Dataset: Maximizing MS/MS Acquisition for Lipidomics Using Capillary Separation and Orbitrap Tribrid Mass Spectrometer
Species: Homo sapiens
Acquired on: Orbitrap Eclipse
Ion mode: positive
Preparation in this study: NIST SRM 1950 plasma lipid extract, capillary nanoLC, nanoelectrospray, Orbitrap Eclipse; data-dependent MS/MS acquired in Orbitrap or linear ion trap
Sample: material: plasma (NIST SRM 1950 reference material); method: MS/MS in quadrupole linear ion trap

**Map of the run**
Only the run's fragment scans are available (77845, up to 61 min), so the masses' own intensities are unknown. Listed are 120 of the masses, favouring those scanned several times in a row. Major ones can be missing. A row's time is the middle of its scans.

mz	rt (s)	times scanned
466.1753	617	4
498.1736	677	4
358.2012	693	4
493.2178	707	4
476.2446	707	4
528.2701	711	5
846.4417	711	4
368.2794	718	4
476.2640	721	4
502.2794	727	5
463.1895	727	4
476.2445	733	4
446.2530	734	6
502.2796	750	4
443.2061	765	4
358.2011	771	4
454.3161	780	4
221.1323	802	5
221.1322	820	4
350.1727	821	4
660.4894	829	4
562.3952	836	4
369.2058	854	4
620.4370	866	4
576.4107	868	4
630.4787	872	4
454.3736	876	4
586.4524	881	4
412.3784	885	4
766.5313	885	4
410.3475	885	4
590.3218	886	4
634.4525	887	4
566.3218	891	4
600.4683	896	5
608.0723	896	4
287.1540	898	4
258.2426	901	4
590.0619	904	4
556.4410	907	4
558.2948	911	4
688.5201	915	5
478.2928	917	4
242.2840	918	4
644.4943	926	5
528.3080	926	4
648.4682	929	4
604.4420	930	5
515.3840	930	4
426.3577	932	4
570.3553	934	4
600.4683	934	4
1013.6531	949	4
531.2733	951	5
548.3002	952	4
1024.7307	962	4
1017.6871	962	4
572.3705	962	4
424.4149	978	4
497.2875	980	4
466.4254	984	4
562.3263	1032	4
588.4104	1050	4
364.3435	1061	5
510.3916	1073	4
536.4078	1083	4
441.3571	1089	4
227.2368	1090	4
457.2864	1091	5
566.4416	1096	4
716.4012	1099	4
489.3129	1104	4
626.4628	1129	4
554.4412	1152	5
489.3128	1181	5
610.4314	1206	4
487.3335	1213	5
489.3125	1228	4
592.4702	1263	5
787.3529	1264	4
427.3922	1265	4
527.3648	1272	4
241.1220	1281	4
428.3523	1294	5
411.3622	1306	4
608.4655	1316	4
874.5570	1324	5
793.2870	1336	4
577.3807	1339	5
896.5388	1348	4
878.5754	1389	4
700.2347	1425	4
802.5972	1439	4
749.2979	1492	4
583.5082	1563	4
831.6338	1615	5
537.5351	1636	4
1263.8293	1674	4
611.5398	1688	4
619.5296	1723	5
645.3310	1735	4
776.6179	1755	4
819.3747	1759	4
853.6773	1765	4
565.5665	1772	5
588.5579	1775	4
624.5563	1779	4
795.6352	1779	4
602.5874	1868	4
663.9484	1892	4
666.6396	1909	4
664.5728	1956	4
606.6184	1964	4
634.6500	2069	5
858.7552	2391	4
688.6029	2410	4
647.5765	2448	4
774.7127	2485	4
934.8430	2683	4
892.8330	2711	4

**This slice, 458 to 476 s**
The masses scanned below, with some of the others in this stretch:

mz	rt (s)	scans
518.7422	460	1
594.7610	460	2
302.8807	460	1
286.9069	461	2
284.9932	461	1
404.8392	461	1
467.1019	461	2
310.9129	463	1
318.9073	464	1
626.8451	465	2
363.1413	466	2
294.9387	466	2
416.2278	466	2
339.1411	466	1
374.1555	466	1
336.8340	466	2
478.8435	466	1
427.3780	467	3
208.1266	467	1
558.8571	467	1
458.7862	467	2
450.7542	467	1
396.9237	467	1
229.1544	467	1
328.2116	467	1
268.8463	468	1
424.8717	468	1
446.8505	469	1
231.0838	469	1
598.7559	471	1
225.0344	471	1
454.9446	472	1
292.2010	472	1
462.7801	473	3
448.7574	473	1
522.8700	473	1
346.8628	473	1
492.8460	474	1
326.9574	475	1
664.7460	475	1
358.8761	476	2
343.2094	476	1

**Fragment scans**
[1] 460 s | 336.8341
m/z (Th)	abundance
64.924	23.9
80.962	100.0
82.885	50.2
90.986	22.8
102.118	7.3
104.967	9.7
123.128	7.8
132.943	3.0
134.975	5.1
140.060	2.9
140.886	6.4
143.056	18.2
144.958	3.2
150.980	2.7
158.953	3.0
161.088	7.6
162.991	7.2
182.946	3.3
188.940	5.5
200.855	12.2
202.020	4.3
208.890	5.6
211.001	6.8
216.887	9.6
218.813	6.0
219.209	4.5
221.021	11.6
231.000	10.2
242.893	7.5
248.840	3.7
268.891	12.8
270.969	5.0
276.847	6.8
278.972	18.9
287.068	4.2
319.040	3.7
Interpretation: Reads as inorganic or metal-containing ion.

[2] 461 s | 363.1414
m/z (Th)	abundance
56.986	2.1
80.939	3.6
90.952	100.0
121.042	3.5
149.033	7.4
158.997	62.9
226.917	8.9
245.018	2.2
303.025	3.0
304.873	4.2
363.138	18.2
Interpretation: Tentative composition C17H24NaO7+. This ion alone may not settle the call. Some main peaks are unassigned, so the spectrum may be mixed.

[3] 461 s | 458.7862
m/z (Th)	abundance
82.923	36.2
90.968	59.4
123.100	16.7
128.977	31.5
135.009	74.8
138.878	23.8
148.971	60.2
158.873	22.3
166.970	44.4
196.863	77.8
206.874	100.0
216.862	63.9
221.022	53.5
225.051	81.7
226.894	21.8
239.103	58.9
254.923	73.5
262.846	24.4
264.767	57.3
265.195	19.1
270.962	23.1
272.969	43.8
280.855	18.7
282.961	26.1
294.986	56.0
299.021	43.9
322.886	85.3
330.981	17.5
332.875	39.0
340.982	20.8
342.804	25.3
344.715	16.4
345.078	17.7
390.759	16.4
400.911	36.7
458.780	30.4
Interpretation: Reads as inorganic or metal-containing ion.

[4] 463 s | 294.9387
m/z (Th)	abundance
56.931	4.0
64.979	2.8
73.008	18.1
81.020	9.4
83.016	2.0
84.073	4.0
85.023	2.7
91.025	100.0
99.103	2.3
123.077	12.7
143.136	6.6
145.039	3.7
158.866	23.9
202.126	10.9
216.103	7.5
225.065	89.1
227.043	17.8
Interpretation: Reads as salt cluster ion. This scan alone may not settle the call.

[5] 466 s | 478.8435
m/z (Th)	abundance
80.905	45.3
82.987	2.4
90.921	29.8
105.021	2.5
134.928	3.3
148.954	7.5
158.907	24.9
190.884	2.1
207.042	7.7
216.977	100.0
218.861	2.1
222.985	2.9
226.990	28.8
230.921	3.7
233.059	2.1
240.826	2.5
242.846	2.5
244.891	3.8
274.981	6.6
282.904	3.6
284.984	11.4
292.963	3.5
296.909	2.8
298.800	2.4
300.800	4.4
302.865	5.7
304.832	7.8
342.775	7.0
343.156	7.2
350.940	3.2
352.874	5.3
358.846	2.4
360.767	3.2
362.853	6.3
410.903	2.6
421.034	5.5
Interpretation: Reads as inorganic or metal-containing ion.

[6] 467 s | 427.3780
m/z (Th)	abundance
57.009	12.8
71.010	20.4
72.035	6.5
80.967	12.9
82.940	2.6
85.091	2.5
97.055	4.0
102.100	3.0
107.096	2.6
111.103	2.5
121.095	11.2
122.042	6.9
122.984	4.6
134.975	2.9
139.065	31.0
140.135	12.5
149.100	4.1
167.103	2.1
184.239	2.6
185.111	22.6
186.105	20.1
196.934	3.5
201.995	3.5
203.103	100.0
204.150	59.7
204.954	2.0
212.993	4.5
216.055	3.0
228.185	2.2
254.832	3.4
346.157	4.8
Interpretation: Ion formula C26H51O4+; adduct and structure open. This scan alone may not settle the call. Some main peaks are unassigned, so the spectrum may be mixed.

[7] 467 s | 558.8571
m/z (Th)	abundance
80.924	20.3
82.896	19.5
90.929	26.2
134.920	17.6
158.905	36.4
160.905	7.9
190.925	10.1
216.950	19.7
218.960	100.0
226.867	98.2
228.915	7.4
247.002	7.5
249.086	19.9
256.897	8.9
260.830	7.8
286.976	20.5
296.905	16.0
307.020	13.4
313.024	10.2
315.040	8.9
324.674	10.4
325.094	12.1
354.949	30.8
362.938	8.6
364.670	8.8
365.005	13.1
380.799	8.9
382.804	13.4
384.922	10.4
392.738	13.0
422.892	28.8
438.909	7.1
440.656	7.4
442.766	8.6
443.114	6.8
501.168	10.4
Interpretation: Reads as inorganic or metal-containing ion.

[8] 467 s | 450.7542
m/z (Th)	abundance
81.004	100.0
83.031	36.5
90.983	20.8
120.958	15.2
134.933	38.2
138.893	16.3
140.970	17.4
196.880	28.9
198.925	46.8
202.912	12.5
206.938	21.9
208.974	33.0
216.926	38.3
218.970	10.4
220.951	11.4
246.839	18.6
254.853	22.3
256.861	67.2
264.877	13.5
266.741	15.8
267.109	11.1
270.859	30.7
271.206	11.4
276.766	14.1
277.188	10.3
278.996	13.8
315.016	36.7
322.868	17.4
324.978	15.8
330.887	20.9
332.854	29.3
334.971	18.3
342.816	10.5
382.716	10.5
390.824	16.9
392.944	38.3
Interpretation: Reads as inorganic or metal-containing ion.

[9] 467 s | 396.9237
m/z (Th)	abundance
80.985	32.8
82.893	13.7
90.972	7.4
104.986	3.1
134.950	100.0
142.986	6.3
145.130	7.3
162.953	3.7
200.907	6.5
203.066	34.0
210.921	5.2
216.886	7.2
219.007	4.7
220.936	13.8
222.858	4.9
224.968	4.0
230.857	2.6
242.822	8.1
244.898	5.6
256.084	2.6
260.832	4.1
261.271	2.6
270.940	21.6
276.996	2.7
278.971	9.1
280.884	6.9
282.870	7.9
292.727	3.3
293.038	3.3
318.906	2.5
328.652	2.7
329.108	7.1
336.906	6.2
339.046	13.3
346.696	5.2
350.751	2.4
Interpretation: Reads as inorganic or metal-containing ion.

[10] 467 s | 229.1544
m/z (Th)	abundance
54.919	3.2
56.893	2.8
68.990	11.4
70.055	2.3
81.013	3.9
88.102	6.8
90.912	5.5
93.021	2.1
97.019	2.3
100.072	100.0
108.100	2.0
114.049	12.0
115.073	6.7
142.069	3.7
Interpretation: Tentative composition C11H21N2O3+. This scan alone may not settle the call. Some main peaks are unassigned, so the spectrum may be mixed.

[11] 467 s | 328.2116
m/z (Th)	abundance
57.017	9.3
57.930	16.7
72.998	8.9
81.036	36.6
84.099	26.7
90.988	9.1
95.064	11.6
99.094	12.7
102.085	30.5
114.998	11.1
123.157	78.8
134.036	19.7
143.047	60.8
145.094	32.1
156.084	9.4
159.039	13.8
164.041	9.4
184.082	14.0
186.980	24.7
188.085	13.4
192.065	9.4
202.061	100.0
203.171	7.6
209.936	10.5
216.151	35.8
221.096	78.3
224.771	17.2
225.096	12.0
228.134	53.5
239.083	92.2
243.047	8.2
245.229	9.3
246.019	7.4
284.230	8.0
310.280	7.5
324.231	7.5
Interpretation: Tentative composition C17H30NO5+. Some main peaks are unassigned, so the spectrum may be mixed.

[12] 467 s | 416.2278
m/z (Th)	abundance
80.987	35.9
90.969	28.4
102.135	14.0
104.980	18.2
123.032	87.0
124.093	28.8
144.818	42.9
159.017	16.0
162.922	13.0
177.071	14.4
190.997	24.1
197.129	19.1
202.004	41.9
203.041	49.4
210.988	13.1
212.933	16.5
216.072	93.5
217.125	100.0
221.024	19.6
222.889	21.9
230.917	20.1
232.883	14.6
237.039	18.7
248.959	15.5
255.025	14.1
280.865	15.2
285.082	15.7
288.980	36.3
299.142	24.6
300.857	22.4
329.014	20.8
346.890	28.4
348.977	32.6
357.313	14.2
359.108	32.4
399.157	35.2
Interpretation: Tentative composition C20H34NO8+. Some main peaks are unassigned, so the spectrum may be mixed.

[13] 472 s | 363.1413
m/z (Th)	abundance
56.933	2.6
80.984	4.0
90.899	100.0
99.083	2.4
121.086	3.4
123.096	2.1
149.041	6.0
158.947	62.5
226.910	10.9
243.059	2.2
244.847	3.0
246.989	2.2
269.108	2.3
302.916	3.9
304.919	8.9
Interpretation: Tentative composition C17H24NaO7+. This ion alone may not settle the call. Some main peaks are unassigned, so the spectrum may be mixed.

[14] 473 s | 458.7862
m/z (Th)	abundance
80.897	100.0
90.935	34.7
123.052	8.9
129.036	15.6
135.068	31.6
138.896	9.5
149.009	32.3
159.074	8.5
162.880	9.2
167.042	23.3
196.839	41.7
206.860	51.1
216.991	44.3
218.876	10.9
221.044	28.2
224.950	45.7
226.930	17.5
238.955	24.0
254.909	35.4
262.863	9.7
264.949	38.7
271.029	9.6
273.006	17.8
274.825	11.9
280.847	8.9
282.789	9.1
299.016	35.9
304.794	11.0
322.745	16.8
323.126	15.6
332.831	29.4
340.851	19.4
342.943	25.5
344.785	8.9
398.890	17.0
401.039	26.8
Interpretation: Reads as inorganic or metal-containing ion.

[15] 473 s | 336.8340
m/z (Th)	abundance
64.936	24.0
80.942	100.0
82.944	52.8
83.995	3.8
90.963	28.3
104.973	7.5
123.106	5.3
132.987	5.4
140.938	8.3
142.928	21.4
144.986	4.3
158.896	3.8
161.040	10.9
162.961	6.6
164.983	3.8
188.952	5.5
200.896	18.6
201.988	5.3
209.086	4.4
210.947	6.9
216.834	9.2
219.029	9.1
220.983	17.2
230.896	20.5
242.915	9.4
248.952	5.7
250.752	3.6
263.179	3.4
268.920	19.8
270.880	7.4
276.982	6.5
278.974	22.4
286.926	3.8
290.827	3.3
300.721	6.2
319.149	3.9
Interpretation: Reads as inorganic or metal-containing ion.

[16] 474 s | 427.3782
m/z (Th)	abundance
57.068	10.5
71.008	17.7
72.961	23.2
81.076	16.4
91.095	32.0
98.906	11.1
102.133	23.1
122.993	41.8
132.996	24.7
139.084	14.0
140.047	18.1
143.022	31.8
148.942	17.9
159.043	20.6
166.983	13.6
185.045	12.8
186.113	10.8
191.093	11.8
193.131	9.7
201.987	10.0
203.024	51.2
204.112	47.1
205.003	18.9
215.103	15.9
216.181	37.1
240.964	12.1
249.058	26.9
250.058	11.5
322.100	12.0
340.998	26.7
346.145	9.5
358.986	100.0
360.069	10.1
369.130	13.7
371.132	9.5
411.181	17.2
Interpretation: Ion formula C26H51O4+; adduct and structure open. This scan alone may not settle the call. Some main peaks are unassigned, so the spectrum may be mixed.

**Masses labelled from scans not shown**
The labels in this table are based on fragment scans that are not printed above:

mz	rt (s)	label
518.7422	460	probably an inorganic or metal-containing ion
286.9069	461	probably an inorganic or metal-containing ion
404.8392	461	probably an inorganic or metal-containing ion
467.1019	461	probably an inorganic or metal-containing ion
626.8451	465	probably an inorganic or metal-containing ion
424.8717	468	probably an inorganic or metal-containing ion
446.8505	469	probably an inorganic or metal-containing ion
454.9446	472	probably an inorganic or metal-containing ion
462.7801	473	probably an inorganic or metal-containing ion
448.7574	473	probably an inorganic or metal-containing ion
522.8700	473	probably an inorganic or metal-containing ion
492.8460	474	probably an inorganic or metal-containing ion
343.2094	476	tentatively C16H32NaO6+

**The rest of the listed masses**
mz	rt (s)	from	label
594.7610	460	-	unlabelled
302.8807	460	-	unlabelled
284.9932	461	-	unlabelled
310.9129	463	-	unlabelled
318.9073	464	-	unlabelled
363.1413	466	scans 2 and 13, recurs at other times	tentatively C17H24NaO7+ (the spectrum may be mixed) (perhaps background, or a peak's tail)
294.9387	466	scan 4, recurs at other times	probably a salt cluster ion (perhaps background, or a peak's tail)
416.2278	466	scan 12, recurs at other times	tentatively C20H34NO8+ (the spectrum may be mixed) (perhaps background, or a peak's tail)
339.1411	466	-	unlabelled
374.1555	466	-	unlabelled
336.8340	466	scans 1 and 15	probably an inorganic or metal-containing ion
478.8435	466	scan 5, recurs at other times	probably an inorganic or metal-containing ion (perhaps background, or a peak's tail)
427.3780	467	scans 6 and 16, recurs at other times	probably C26H51O4+ (the spectrum may be mixed) (perhaps background, or a peak's tail)
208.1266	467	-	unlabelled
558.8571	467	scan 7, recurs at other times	probably an inorganic or metal-containing ion (perhaps background, or a peak's tail)
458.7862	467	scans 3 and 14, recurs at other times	probably an inorganic or metal-containing ion (perhaps background, or a peak's tail)
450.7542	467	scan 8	probably an inorganic or metal-containing ion
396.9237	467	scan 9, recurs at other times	probably an inorganic or metal-containing ion (perhaps background, or a peak's tail)
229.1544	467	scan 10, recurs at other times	tentatively C11H21N2O3+ (the spectrum may be mixed) (perhaps background, or a peak's tail)
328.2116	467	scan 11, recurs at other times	tentatively C17H30NO5+ (the spectrum may be mixed) (perhaps background, or a peak's tail)
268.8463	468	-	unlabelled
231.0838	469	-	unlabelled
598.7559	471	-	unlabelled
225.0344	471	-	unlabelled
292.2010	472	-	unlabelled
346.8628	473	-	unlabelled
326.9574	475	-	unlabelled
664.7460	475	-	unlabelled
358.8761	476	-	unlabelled